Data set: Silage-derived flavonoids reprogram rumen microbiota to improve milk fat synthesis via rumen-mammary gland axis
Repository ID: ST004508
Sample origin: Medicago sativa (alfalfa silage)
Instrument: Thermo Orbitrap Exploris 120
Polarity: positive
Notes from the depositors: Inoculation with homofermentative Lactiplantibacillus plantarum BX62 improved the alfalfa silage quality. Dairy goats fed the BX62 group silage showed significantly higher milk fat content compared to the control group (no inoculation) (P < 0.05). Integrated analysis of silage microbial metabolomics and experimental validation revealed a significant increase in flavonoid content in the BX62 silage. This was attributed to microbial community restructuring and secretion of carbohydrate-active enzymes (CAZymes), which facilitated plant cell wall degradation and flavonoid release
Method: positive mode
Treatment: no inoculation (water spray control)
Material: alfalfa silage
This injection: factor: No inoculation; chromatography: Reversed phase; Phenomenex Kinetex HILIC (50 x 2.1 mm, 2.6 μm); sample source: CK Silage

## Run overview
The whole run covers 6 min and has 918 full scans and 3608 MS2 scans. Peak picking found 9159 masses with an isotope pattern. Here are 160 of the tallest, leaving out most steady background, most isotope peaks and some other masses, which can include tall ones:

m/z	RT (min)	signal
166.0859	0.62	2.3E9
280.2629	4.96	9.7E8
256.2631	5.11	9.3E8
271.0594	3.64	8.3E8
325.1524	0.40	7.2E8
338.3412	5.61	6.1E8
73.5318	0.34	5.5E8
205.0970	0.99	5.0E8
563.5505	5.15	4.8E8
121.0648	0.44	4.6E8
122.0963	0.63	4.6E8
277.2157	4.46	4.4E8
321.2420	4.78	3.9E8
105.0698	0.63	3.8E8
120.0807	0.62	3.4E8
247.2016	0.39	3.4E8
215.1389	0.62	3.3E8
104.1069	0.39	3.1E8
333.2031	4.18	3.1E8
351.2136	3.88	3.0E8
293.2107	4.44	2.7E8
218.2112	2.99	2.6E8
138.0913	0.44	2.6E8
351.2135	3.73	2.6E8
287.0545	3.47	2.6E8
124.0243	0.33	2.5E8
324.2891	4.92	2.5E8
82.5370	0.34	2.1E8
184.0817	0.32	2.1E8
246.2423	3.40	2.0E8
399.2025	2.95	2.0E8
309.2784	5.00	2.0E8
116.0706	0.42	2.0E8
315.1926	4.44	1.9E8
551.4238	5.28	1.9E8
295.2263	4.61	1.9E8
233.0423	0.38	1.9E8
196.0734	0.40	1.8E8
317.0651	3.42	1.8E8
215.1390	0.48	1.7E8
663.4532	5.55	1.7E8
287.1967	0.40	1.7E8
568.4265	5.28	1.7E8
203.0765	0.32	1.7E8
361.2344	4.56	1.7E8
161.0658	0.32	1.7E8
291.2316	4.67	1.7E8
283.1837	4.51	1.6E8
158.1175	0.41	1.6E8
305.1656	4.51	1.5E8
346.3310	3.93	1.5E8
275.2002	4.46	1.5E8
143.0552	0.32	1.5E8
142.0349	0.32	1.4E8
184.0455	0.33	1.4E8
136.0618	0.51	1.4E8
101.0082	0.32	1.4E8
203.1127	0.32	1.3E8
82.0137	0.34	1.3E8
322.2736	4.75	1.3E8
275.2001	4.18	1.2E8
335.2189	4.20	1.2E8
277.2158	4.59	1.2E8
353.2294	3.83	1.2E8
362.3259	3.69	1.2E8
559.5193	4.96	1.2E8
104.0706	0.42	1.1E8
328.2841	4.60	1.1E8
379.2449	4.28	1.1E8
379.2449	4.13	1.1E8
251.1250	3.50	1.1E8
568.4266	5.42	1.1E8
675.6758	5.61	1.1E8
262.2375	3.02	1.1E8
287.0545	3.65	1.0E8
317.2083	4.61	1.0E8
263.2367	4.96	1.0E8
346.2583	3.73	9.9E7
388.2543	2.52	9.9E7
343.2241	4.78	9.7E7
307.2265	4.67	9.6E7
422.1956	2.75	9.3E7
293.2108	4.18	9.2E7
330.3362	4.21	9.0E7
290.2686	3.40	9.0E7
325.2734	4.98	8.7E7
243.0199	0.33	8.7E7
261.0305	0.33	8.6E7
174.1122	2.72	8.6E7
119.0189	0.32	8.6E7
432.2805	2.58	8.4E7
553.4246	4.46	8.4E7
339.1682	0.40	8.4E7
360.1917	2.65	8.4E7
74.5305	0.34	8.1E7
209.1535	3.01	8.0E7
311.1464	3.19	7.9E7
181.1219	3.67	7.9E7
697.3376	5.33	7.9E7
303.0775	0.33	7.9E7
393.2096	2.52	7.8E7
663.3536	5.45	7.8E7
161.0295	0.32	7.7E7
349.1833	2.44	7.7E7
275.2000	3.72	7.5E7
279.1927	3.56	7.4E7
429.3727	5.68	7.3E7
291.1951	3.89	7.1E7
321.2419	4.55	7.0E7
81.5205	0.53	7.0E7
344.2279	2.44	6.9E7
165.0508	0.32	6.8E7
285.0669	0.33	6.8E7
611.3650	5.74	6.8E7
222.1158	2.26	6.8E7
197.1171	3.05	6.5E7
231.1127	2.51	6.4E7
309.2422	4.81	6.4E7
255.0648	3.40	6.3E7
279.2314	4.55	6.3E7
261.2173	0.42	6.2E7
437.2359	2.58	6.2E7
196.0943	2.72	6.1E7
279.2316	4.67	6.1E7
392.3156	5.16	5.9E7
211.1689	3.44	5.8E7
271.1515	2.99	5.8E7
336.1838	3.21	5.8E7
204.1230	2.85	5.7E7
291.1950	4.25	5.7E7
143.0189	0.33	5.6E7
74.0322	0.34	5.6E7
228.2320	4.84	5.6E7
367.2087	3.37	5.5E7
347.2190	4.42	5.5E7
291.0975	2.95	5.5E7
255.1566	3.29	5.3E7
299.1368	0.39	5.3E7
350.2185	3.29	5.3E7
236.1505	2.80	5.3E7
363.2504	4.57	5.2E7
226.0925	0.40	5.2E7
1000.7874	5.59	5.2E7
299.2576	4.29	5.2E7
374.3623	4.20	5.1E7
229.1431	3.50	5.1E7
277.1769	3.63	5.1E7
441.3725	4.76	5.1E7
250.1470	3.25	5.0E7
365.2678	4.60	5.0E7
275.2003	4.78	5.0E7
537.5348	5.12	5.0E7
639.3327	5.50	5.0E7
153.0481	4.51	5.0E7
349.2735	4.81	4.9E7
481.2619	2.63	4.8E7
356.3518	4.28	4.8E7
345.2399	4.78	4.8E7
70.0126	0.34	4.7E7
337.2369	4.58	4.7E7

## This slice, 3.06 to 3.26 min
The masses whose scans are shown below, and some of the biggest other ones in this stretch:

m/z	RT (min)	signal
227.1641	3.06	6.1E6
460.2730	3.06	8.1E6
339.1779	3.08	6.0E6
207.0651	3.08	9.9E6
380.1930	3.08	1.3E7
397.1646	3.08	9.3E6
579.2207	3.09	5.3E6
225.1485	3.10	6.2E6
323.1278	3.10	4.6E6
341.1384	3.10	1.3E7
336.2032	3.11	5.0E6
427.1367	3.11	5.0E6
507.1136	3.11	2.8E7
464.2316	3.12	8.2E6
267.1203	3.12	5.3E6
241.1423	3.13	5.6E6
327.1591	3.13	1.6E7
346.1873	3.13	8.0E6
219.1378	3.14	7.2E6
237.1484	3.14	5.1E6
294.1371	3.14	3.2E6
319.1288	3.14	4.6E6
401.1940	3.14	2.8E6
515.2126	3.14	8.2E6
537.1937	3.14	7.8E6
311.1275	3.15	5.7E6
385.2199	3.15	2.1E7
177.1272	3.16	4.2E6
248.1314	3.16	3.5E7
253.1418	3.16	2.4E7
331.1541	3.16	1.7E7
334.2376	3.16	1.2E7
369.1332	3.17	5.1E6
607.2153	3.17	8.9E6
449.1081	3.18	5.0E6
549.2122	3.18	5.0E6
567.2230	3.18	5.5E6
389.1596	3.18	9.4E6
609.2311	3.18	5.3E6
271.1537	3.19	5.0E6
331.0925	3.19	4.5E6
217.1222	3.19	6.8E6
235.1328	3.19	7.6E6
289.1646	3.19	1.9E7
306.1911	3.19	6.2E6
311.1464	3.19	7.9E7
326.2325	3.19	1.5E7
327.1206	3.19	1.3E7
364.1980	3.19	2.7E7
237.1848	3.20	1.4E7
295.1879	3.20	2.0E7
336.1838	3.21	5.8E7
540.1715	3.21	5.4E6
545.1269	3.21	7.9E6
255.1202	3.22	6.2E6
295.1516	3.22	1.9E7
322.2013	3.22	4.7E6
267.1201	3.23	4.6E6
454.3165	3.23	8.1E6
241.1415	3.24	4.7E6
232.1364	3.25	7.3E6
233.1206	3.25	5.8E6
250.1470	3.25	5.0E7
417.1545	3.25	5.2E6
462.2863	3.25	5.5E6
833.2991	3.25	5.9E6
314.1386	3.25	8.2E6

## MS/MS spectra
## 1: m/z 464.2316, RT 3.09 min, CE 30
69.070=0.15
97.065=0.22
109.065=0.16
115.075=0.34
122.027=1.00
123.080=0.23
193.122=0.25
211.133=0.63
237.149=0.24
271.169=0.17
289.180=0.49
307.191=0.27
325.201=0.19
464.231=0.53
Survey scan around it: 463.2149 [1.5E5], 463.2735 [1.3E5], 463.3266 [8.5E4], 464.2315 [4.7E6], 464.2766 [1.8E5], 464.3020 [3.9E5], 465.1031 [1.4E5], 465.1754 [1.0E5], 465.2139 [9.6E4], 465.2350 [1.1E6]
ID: Ion C21H38NO8S+, likely [M+H]+ of C21H37NO8S; structure open. This scan alone may not settle the call. Confidence 0.72.
Assigned peaks: 69.070: C5H9+ | 97.065: C6H9O+ | 109.065: C7H9O+ | 115.075: C6H11O2+ | 122.027: C3H8NO2S+ | 123.080: C8H11O+ | 193.122: C12H17O2+ | 211.133: C12H19O3+ | 237.149: C14H21O3+ | 271.169: C18H23O2+ | 289.180: C18H25O3+ | 307.191: C18H27O4+ | 325.201: C18H29O5+ | 464.231: precursor

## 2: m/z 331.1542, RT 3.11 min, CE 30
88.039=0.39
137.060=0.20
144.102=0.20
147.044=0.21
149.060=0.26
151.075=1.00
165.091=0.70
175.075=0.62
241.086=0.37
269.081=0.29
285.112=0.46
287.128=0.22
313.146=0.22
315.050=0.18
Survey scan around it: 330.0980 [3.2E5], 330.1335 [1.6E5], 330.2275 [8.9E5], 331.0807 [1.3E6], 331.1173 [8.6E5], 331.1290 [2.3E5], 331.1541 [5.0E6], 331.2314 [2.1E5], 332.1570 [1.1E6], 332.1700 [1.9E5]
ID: Ion C19H23O5+, likely [M+H]+ of C19H22O5; structure open. Confidence 0.87.
Assigned peaks: 137.060: C8H9O2+ | 147.044: C9H7O2+ | 149.060: C9H9O2+ | 151.075: C9H11O2+ | 165.091: C10H13O2+ | 175.075: C11H11O2+ | 241.086: C15H13O3+ loss of C4H10O2 | 269.081: C16H13O4+ | 285.112: C17H17O4+ loss of C2H6O | 287.128: C17H19O4+ loss of C2H4O

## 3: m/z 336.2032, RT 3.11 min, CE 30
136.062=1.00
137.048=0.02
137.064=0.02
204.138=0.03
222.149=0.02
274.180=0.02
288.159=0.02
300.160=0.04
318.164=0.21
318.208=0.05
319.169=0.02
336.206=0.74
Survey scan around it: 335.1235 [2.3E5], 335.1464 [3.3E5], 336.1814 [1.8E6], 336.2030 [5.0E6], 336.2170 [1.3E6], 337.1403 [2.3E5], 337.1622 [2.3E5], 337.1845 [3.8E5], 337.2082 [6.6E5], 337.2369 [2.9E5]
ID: Ranked ion formulas (unconfirmed): C16H26N5O3+ 0.12. Small ions: 136.062 C5H6N5+.

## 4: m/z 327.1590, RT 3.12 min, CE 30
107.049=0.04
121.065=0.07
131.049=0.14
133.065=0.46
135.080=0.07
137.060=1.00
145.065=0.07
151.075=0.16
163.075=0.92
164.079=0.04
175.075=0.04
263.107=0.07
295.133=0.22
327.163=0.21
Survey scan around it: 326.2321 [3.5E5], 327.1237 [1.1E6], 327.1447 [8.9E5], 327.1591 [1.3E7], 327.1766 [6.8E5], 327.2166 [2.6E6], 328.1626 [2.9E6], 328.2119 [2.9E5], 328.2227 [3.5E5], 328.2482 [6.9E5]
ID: The ion is C20H23O4+. Possibly formed in the source. Confidence 1.00.
Assigned peaks: 121.065: C8H9O+ | 131.049: C9H7O+ | 133.065: C9H9O+ | 135.080: C9H11O+ | 137.060: C8H9O2+ | 145.065: C10H9O+ | 151.075: C9H11O2+ | 163.075: C10H11O2+ | 175.075: C11H11O2+ | 263.107: C18H15O2+ | 295.133: C19H19O3+ loss of CH4O | 327.163: precursor

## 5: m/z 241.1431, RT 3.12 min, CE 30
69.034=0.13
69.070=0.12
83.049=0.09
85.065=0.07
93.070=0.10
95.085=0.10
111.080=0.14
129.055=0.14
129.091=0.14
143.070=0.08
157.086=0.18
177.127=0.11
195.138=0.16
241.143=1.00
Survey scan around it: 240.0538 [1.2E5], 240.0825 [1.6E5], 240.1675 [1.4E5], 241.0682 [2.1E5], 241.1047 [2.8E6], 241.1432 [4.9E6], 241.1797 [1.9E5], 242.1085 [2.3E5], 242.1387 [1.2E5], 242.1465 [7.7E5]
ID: Ion C13H21O4+, likely [M+H]+ of C13H20O4; structure open. Confidence 0.90.
Assigned peaks: 69.034: C4H5O+ | 69.070: C5H9+ | 83.049: C5H7O+ | 85.065: C5H9O+ | 93.070: C7H9+ | 95.085: C7H11+ | 111.080: C7H11O+ | 129.055: C6H9O3+ | 129.091: C7H13O2+ | 143.070: C7H11O3+ loss of C6H10O | 157.086: C8H13O3+ loss of C5H8O | 177.127: C12H17O+ loss of CH2O2 + H2O | 195.138: C12H19O2+ loss of CH2O2 | 241.143: precursor

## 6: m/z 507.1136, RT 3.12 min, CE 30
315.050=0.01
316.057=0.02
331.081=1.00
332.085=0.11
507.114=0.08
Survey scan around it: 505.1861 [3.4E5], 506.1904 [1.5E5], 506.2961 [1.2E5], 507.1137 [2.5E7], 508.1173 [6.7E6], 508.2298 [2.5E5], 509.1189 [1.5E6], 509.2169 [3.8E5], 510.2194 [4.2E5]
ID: Ion C23H23O13+, likely [M+H]+ of C23H22O13; structure open. Confidence 0.94. Likely class: Flavonoids.
Assigned peaks: 331.081: C17H15O7+ | 507.114: precursor
Possible structures for C23H22O13 [M+H]+ (probability): 7-GlcA tricin, COc1cc(-c2cc(=O)c3c(O)cc(OC4OC(C(=O)O)C(O)C(O)C4O)cc3o2)cc(OC)c1O: 13% | not listed: 87%

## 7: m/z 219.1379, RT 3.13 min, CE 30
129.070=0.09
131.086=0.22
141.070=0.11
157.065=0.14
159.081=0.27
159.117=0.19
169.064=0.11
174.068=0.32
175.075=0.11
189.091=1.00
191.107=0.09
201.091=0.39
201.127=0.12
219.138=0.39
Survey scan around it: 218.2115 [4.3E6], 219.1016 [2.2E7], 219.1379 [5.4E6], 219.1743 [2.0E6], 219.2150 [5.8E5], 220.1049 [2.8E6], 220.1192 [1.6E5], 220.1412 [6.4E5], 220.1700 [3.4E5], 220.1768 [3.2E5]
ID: The ion is C14H19O2+. Confidence 0.93.
Assigned peaks: 129.070: C10H9+ loss of C4H10O2 | 131.086: C10H11+ loss of C4H8O2 | 141.070: C11H9+ | 157.065: C11H9O+ | 159.081: C11H11O+ loss of C3H8O | 159.117: C12H15+ loss of C2H4O2 | 175.075: C11H11O2+ loss of C3H8 | 189.091: C12H13O2+ loss of C2H6 | 191.107: C12H15O2+ loss of C2H4 | 201.127: C14H17O+ loss of H2O | 219.138: precursor

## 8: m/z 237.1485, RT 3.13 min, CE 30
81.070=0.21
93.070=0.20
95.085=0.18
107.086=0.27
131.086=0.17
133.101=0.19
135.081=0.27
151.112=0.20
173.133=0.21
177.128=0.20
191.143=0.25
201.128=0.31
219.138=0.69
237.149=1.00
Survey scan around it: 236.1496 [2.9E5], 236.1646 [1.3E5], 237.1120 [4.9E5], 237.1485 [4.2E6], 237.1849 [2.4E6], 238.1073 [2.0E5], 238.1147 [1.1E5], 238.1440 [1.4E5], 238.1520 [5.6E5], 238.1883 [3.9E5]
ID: Comes out with scan 1, whose fragments include this mass, so it may be a piece broken off in the ion source. Without that clue: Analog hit: FA 18:2;O3 | [M+H-2H2O]+ | delta -56.0626 | -C4H8. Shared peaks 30, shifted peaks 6. Ion formula C14H21O3+. The formula is firmer than the structure.
Assigned peaks: 81.070: C6H9+ | 93.070: C7H9+ | 95.085: C7H11+ | 107.086: C8H11+ | 131.086: C10H11+ | 133.101: C10H13+ | 135.081: C9H11O+ | 151.112: C10H15O+ loss of C4H6O2 | 173.133: C13H17+ loss of CH2O2 + H2O | 191.143: C13H19O+ loss of CH2O2 | 201.128: C14H17O+ loss of 2 H2O | 219.138: C14H19O2+ loss of H2O | 237.149: precursor

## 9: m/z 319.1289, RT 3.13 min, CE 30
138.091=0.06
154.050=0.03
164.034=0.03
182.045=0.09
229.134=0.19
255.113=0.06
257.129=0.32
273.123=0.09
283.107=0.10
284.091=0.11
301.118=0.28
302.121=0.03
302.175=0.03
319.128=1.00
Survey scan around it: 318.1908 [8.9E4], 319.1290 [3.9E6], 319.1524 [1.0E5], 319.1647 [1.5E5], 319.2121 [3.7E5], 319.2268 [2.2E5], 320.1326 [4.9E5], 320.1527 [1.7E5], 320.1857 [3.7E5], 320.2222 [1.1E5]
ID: The ion is C16H19N2O5+. Confidence 0.98.
Assigned peaks: 138.091: C8H12NO+ | 154.050: C7H8NO3+ | 164.034: C8H6NO3+ | 182.045: C8H8NO4+ | 229.134: C14H17N2O+ loss of C2H2O4 | 255.113: C15H15N2O2+ loss of CH2O2 + H2O | 257.129: C15H17N2O2+ loss of CH2O3 | 273.123: C15H17N2O3+ loss of CH2O2 | 283.107: C16H15N2O3+ loss of 2 H2O | 284.091: C16H14NO4+ loss of H2O + NH3 | 301.118: C16H17N2O4+ loss of H2O | 319.128: precursor

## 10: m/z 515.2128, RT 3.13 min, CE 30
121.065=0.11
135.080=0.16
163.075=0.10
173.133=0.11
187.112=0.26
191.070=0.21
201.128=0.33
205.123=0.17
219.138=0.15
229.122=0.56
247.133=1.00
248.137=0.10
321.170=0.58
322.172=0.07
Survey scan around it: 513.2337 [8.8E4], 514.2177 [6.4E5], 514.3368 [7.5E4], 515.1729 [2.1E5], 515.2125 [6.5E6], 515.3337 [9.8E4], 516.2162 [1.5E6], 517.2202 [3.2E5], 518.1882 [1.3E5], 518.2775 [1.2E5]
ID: Ion C24H35O12+, likely [M+H]+ of C24H34O12; structure open. Confidence 0.71.
Assigned peaks: 121.065: C8H9O+ | 135.080: C9H11O+ | 163.075: C10H11O2+ | 173.133: C13H17+ | 187.112: C13H15O+ | 191.070: C11H11O3+ | 201.128: C14H17O+ | 205.123: C13H17O2+ | 219.138: C14H19O2+ | 229.122: C15H17O2+ | 247.133: C15H19O3+ | 321.170: C18H25O5+
Possible structures for C24H34O12 [M+H]+ (probability): CC(C=CC1(O)C(C)=CC(=O)CC1(C)C)=CC(=O)OCC(O)COC1OC(C(=O)O)C(O)C(O)C1O (in silico): 7% | CC(C=CC1(O)C(C)=CC(=O)CC1(C)C)=CC(=O)OCC(CO)OC1OC(C(=O)O)C(O)C(O)C1O (in silico): 3% | not listed: 90%

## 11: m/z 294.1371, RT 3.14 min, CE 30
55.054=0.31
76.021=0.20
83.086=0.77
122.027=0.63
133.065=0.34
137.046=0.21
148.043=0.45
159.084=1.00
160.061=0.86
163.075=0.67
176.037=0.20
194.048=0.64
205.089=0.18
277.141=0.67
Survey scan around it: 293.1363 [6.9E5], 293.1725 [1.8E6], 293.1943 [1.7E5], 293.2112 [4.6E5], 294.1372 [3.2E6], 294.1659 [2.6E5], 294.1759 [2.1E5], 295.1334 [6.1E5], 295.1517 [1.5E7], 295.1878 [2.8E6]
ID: Ion C12H24NO5S+, likely [M+H]+ of C12H23NO5S; structure open. Confidence 0.92. Likely class: Carboxylic acids and derivatives.
Assigned peaks: 55.054: C4H7+ | 76.021: C2H6NS+ | 83.086: C6H11+ | 122.027: C3H8NO2S+ | 133.065: C9H9O+ | 148.043: C5H10NO2S+ | 159.084: C8H15OS+ | 160.061: C6H10NO4+ | 163.075: C10H11O2+ | 176.037: C6H10NO3S+ | 194.048: C6H12NO4S+ | 205.089: C9H17O3S+ loss of C3H7NO2

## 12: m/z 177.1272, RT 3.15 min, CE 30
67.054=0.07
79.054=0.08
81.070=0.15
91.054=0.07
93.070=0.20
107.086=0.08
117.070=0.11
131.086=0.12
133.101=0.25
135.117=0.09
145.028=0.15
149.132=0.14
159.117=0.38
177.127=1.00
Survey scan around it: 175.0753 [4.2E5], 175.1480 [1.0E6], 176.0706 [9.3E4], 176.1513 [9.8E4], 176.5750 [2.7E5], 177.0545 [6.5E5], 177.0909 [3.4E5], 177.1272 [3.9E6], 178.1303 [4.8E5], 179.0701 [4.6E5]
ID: The ion is C12H17O+. Confidence 1.00.
Assigned peaks: 67.054: C5H7+ | 79.054: C6H7+ loss of C6H10O | 81.070: C6H9+ loss of C6H8O | 91.054: C7H7+ loss of C5H10O | 93.070: C7H9+ loss of C5H8O | 107.086: C8H11+ loss of C4H6O | 117.070: C9H9+ loss of C3H8O | 131.086: C10H11+ loss of C2H6O | 133.101: C10H13+ loss of C2H4O | 135.117: C10H15+ loss of C2H2O | 149.132: C11H17+ loss of CO | 159.117: C12H15+ loss of H2O | 177.127: precursor

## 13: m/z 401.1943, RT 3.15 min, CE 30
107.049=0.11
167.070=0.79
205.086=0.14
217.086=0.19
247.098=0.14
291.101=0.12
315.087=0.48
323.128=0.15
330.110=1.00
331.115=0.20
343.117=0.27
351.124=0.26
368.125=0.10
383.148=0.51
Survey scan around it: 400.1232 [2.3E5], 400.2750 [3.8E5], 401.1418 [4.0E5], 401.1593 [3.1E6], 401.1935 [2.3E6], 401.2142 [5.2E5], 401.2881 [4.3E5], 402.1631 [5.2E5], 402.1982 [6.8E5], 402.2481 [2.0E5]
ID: Small ions: 107.049 C7H7O+. The spectrum may be mixed.

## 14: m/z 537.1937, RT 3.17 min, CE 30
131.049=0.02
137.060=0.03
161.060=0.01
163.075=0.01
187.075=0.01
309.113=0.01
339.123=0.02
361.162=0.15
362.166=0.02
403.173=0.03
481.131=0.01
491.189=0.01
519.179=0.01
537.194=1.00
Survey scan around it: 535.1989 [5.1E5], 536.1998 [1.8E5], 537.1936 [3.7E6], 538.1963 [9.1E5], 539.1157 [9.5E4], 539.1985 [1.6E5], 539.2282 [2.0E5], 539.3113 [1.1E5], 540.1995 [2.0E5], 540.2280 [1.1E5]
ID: Comes out with scan 10, and together they fit one molecule, C24H34O12, as [M+H]+ there and [M+Na]+ here. That would make the ion C24H34NaO12+.
Assigned peaks: 131.049: C9H7O+ | 137.060: C8H9O2+ | 161.060: C10H9O2+ | 163.075: C10H11O2+ | 187.075: C12H11O2+ | 361.162: C18H26NaO6+ | 481.131: C20H26NaO12+ loss of C4H8 | 491.189: C23H32NaO10+ loss of CH2O2 | 537.194: precursor

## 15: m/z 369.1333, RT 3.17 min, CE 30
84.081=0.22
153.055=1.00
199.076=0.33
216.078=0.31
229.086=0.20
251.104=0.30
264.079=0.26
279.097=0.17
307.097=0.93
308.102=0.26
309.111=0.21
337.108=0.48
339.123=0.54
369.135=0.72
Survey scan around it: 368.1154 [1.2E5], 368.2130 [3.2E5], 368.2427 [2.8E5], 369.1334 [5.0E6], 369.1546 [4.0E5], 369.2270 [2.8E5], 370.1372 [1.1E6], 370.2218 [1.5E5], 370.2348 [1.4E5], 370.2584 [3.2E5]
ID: C21H21O6+ fits the precursor's mass; [M+H]+ of C21H20O6. Structure not assigned.
Assigned peaks: 153.055: C8H9O3+ | 199.076: C13H11O2+ | 216.078: C13H12O3+• | 229.086: C14H13O3+ | 264.079: C17H12O3+• | 307.097: C19H15O4+ loss of C2H6O2 | 309.111: C19H17O4+ loss of C2H4O2 | 337.108: C20H17O5+ loss of CH4O | 339.123: C20H19O5+ loss of CH2O | 369.135: precursor

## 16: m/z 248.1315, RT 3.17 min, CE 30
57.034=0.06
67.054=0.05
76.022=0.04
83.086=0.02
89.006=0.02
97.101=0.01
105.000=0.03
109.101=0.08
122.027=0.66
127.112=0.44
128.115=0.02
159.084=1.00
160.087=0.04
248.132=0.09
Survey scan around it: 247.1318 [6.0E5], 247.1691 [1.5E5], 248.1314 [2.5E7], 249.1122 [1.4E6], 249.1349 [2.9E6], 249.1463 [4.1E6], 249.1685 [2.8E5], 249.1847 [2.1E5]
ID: Ion C11H22NO3S+, likely [M+H]+ of C11H21NO3S; structure open. Confidence 0.99. Likely class: Carboxylic acids and derivatives.
Assigned peaks: 57.034: C3H5O+ | 67.054: C5H7+ | 109.101: C8H13+ | 122.027: C3H8NO2S+ | 127.112: C8H15O+ | 159.084: C8H15OS+ loss of C3H7NO2 | 248.132: precursor
Possible structures for C11H21NO3S [M+H]+ (probability): CCCCCC(=O)CCSCC(N)C(=O)O (in silico): 10% | not listed: 90%

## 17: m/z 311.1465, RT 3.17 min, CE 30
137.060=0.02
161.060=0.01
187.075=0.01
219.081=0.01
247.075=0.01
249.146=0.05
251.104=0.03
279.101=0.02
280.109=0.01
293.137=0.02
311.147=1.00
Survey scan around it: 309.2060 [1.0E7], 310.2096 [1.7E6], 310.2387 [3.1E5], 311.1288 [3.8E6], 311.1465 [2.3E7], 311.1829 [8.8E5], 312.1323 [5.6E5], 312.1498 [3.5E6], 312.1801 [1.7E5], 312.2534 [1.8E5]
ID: Ion C14H24NaO6+, likely [M+Na]+ of C14H24O6; structure open. Confidence 0.77.
Assigned peaks: 137.060: C8H9O2+ | 161.060: C10H9O2+ | 187.075: C12H11O2+ | 249.146: C13H22NaO3+ loss of CH2O3 | 293.137: C14H22NaO5+ loss of H2O | 311.147: precursor
Possible structures for C14H24O6 [M+Na]+ (probability): 3,10-dihydroxy-4,9-dimethyldodec-6-enedioic acid, CC(CC=CCC(C)C(O)CC(=O)O)C(O)CC(=O)O: 7% | not listed: 93%

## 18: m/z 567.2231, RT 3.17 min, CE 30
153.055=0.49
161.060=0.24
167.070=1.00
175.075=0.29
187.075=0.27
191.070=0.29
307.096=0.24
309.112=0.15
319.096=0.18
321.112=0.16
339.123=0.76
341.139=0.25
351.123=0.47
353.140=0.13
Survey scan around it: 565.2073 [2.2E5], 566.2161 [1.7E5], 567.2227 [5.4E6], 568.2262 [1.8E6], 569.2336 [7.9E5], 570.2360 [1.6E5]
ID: Best ion formula, uncertain: C31H35O10+. Confidence 0.77.
Assigned peaks: 153.055: C8H9O3+ | 161.060: C10H9O2+ | 167.070: C9H11O3+ | 175.075: C11H11O2+ | 187.075: C12H11O2+ | 191.070: C11H11O3+ | 307.096: C19H15O4+ | 309.112: C19H17O4+ | 319.096: C20H15O4+ | 321.112: C20H17O4+ | 339.123: C20H19O5+ | 341.139: C20H21O5+ | 351.123: C21H19O5+ | 353.140: C21H21O5+

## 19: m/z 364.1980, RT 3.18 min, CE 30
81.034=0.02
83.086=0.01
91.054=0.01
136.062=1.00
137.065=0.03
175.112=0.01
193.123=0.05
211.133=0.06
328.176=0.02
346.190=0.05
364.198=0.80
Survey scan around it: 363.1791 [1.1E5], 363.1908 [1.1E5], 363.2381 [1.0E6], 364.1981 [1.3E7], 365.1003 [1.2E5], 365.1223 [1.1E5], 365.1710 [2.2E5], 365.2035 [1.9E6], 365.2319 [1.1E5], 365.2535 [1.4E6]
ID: Best ion formula, uncertain: C17H26N5O4+. Confidence 0.66.
Assigned peaks: 136.062: C5H6N5+ | 193.123: C12H17O2+ | 211.133: C12H19O3+ | 364.198: precursor

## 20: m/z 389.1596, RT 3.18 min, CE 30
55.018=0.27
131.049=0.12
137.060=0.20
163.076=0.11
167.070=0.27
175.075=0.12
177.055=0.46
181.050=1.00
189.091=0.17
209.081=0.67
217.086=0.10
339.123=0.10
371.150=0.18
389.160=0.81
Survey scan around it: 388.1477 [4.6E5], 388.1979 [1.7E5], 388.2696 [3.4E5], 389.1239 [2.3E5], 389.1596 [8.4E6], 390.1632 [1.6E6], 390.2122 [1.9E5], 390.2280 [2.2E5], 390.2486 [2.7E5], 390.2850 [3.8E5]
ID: The ion is C21H25O7+. Confidence 1.00. Likely class: Furanoid lignans.
Assigned peaks: 55.018: C3H3O+ | 131.049: C9H7O+ | 137.060: C8H9O2+ | 163.076: C10H11O2+ | 167.070: C9H11O3+ | 175.075: C11H11O2+ | 177.055: C10H9O3+ | 181.050: C9H9O4+ | 189.091: C12H13O2+ | 209.081: C11H13O4+ | 217.086: C13H13O3+ | 339.123: C20H19O5+ | 371.150: C21H23O6+ loss of H2O | 389.160: precursor

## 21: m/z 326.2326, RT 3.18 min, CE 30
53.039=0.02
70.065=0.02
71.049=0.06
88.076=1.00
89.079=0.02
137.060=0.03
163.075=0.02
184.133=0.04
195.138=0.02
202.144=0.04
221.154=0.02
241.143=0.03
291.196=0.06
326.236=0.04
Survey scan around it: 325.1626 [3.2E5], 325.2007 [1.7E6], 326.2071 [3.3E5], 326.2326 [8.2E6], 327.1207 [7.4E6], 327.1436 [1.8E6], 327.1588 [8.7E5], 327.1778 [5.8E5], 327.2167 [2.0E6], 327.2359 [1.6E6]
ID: The ion is C18H32NO4+. Confidence 0.99.
Assigned peaks: 71.049: C4H7O+ | 88.076: C4H10NO+ | 184.133: C10H18NO2+ | 291.196: C18H27O3+ loss of H2O + NH3 | 326.236: precursor

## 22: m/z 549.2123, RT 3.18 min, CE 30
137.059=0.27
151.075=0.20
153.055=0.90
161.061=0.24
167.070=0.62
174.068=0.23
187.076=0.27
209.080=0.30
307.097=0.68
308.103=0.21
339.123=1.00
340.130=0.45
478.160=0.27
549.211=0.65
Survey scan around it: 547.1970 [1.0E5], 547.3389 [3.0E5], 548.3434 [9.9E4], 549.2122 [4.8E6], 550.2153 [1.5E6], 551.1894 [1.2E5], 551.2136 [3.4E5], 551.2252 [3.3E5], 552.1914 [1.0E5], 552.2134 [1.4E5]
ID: Small ions: 153.055 C8H9O3+.

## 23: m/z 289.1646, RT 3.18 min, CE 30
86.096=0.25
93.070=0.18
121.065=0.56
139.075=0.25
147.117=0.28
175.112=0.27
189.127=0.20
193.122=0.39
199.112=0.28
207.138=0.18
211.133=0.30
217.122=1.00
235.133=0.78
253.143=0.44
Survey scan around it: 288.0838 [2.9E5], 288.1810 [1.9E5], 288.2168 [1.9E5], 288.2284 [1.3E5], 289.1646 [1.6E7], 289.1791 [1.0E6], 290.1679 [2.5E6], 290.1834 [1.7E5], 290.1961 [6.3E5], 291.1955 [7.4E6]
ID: Elutes with scan 17, and the two masses fit one molecule, C14H24O6, as [M+Na]+ there and [M+H]+ here. Going by this scan only: Precursor loses 2 H2O to 253.143, 3 H2O to 235.133. Small ions: 93.070 C7H9+, 86.096 C5H12N+.

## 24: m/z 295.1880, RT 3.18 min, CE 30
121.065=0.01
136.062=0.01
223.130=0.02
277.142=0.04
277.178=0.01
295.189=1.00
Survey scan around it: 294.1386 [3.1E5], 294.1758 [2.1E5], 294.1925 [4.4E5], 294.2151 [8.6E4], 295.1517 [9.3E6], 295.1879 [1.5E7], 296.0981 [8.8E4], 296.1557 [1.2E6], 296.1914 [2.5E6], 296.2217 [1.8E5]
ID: Precursor loses H2O to 277.178. Small ions: 136.062 C5H6N5+.

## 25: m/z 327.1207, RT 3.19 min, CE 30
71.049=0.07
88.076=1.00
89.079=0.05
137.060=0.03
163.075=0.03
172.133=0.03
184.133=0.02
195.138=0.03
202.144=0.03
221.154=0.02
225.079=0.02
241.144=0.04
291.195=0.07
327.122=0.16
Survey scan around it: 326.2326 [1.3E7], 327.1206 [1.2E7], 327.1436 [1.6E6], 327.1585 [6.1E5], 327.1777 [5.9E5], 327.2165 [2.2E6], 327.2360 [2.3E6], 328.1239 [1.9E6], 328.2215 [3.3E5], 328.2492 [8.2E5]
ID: Elutes with scan 17, and the two masses fit one molecule, C14H24O6, as [M+Na]+ there and [M+K]+ here. The ion is then C14H24KO6+.

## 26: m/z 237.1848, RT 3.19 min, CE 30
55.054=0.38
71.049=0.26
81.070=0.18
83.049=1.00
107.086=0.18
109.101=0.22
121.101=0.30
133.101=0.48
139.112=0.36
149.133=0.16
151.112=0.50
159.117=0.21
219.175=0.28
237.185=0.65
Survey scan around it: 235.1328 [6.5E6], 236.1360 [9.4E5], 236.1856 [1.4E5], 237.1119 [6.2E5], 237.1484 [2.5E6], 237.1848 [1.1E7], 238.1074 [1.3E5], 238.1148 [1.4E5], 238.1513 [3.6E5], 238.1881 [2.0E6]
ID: The ion is C15H25O2+. Confidence 1.00.
Assigned peaks: 55.054: C4H7+ | 71.049: C4H7O+ | 81.070: C6H9+ | 83.049: C5H7O+ | 107.086: C8H11+ | 109.101: C8H13+ | 121.101: C9H13+ | 133.101: C10H13+ | 139.112: C9H15O+ loss of C6H10O | 149.133: C11H17+ loss of C4H8O2 | 151.112: C10H15O+ loss of C5H10O | 159.117: C12H15+ | 219.175: C15H23O+ loss of H2O | 237.185: precursor

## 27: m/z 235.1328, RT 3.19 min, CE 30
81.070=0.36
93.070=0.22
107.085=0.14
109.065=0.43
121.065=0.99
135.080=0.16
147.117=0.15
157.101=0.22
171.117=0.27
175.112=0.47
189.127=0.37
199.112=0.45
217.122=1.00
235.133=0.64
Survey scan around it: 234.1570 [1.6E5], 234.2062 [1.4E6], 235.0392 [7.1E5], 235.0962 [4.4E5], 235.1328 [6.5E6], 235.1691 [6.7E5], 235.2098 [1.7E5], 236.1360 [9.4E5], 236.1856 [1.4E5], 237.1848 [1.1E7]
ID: The ion is C14H19O3+. Confidence 1.00.
Assigned peaks: 81.070: C6H9+ | 93.070: C7H9+ | 107.085: C8H11+ | 109.065: C7H9O+ | 121.065: C8H9O+ | 135.080: C9H11O+ | 147.117: C11H15+ loss of C3H4O3 | 157.101: C12H13+ loss of C2H6O3 | 171.117: C13H15+ loss of CH2O2 + H2O | 175.112: C12H15O+ loss of C2H4O2 | 189.127: C13H17O+ loss of CH2O2 | 199.112: C14H15O+ loss of 2 H2O | 217.122: C14H17O2+ loss of H2O | 235.133: precursor

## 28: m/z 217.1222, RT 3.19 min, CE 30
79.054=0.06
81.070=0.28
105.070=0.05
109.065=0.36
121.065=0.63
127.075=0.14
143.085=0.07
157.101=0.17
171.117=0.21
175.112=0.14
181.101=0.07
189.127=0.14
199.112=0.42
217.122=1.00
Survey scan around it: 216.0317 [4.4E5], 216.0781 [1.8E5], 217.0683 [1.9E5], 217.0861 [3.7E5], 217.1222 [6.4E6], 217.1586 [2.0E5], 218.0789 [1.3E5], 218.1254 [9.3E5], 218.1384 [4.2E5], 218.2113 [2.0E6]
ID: Appears at about the same time as scan 27, whose fragments include this mass, so it may be a piece broken off in the ion source. Going by this scan only: The ion is C14H17O2+. Confidence 0.99.
Assigned peaks: 79.054: C6H7+ | 81.070: C6H9+ | 105.070: C8H9+ | 109.065: C7H9O+ | 121.065: C8H9O+ loss of C6H8O | 127.075: C7H11O2+ loss of C7H6 | 143.085: C11H11+ loss of C3H6O2 | 157.101: C12H13+ loss of C2H4O2 | 171.117: C13H15+ loss of CH2O2 | 175.112: C12H15O+ loss of C2H2O | 181.101: C14H13+ loss of 2 H2O | 189.127: C13H17O+ loss of CO | 199.112: C14H15O+ loss of H2O | 217.122: precursor

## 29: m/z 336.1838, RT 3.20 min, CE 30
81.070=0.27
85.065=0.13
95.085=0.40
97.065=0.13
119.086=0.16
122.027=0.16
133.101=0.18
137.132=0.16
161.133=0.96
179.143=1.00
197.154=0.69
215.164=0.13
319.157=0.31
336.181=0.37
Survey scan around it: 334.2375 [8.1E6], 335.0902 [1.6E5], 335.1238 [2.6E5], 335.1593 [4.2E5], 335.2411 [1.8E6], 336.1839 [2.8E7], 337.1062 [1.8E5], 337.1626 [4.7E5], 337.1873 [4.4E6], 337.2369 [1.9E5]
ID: The ion is C15H30NO5S+. Confidence 0.99.
Assigned peaks: 81.070: C6H9+ | 85.065: C5H9O+ | 95.085: C7H11+ | 97.065: C6H9O+ | 119.086: C9H11+ | 122.027: C3H8NO2S+ | 133.101: C10H13+ | 137.132: C10H17+ | 161.133: C12H17+ | 179.143: C12H19O+ | 197.154: C12H21O2+ | 215.164: C12H23O3+ | 319.157: C15H27O5S+ loss of NH3 | 336.181: precursor

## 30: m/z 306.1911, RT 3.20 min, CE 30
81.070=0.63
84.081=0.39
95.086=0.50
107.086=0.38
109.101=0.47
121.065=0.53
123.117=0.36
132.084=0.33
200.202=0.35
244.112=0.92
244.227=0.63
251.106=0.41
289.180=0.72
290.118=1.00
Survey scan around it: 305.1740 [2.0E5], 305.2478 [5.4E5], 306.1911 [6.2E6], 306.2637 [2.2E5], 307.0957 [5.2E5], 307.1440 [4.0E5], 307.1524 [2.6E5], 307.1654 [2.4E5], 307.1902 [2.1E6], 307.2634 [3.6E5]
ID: Comes out with scan 17, and together they fit one molecule, C14H24O6, as [M+Na]+ there and [M+NH4]+ here. The ion is then C14H28NO6+.
Assigned peaks: 81.070: C6H9+ | 95.086: C7H11+ | 107.086: C8H11+ | 109.101: C8H13+ | 121.065: C8H9O+ | 123.117: C9H15+ | 200.202: C12H26NO+

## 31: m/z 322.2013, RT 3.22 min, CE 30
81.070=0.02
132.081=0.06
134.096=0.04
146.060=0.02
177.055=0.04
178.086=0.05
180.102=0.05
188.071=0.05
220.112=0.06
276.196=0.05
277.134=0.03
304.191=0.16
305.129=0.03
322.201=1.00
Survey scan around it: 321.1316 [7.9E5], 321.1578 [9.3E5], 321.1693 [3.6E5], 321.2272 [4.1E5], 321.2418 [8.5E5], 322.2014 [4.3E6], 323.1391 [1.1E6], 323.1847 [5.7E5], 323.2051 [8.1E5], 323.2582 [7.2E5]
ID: The ion is C18H28NO4+. Confidence 0.98.
Assigned peaks: 81.070: C6H9+ | 132.081: C9H10N+ | 134.096: C9H12N+ | 146.060: C9H8NO+ | 177.055: C10H9O3+ | 178.086: C10H12NO2+ | 180.102: C10H14NO2+ | 220.112: C16H14N+ | 276.196: C17H26NO2+ loss of CH2O2 | 304.191: C18H26NO3+ loss of H2O | 322.201: precursor

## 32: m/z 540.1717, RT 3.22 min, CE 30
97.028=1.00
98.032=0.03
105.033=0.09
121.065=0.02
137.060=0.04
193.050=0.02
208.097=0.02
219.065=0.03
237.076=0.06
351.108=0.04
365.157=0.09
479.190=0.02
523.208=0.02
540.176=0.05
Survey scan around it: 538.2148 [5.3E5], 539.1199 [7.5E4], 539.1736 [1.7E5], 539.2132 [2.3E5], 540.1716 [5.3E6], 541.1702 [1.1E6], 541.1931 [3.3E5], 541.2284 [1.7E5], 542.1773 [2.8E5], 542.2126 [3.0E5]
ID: Ion C24H30NO13+, likely [M+NH4]+ of C24H26O13; structure open. Confidence 0.93.
Assigned peaks: 97.028: C5H5O2+ | 105.033: C7H5O+ | 237.076: C12H13O5+ | 540.176: precursor
Possible structures for C24H26O13 [M+NH4]+ (probability): O=C(OCC1(O)COC(OC2C(Oc3ccc(O)c(C(=O)O)c3)OCC(O)C2O)C1O)c1ccccc1 (in silico): 23% | not listed: 77%

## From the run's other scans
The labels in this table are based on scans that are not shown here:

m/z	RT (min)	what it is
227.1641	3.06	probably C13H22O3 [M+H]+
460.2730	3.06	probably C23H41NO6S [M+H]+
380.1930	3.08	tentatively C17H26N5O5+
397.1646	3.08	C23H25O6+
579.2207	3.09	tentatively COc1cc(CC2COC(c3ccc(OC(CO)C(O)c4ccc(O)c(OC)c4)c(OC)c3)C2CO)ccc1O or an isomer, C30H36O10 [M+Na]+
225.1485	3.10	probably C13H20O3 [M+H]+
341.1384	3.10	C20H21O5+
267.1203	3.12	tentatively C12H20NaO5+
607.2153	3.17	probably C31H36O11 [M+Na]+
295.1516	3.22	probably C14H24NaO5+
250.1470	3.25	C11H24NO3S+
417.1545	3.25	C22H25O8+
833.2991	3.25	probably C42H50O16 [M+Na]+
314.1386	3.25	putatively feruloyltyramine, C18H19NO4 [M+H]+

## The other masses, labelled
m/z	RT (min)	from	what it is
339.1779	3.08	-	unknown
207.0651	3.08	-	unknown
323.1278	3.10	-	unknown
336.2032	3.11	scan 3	unknown
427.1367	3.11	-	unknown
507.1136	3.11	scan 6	probably C23H22O13 [M+H]+
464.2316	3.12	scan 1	probably C21H37NO8S [M+H]+
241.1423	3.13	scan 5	probably C13H20O4 [M+H]+
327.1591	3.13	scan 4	C20H23O4+
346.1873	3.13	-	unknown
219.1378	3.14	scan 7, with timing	C14H19O2+, probably an in-source fragment of the molecule that gives 515.2126 (C24H34O12)
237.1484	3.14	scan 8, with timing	C14H21O3+, probably an in-source fragment of the molecule that gives 464.2316 (C21H37NO8S)
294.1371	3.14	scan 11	probably C12H23NO5S [M+H]+
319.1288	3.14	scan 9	C16H19N2O5+
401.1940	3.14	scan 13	unknown
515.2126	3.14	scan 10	probably C24H34O12 [M+H]+
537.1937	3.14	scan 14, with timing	probably [M+Na]+ of the molecule that gives 515.2126 (C24H34O12)
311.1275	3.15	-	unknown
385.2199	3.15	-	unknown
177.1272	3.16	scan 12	C12H17O+
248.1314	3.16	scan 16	probably C11H21NO3S [M+H]+
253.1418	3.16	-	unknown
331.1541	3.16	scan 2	probably C19H22O5 [M+H]+
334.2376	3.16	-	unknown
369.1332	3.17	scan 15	probably C21H20O6 [M+H]+
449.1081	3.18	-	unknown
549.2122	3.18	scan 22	unknown
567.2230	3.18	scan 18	tentatively C31H35O10+
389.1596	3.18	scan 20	C21H25O7+
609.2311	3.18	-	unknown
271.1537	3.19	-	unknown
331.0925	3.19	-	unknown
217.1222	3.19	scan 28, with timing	C14H17O2+, probably an in-source fragment of the molecule that gives 235.1328 (C14H19O3+)
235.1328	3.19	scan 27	C14H19O3+
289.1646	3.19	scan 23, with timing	probably [M+H]+ of the molecule that gives 311.1464 (C14H24O6)
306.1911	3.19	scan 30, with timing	probably [M+NH4]+ of the molecule that gives 311.1464 (C14H24O6)
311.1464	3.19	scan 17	probably C14H24O6 [M+Na]+
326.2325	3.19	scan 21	C18H32NO4+
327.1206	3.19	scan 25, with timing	probably [M+K]+ of the molecule that gives 311.1464 (C14H24O6)
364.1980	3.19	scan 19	tentatively C17H26N5O4+
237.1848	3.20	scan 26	C15H25O2+
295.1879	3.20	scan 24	unknown
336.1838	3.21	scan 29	C15H30NO5S+
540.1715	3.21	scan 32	probably C24H26O13 [M+NH4]+
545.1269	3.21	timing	probably [M+Na]+ of the molecule that gives 540.1715 (C24H26O13)
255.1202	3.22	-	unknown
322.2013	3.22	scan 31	C18H28NO4+
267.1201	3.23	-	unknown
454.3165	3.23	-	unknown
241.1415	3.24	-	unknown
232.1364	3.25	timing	probably [M+H-H2O]+ of the molecule that gives 250.1470 (C11H23NO3S)
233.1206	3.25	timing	probably [M+H-NH3]+ of the molecule that gives 250.1470 (C11H23NO3S)
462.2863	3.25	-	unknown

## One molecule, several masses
- At 3.12 min, 2 masses probably come from one molecule, C21H37NO8S: 464.2316 [M+H]+ and 237.1484 fragment.
- At 3.14 min, 3 masses probably come from one molecule, C24H34O12: 515.2126 [M+H]+, 537.1937 [M+Na]+ and 219.1378 fragment.
- At 3.19 min, 4 masses probably come from one molecule, C14H24O6: 311.1464 [M+Na]+, 289.1646 [M+H]+, 306.1911 [M+NH4]+ and 327.1206 [M+K]+.
- At 3.21 min, 2 masses probably come from one molecule, C24H26O13: 540.1715 [M+NH4]+ and 545.1269 [M+Na]+.
- At 3.25 min, 3 masses probably come from one molecule, C11H23NO3S: 250.1470 [M+H]+, 232.1364 [M+H-H2O]+ and 233.1206 [M+H-NH3]+.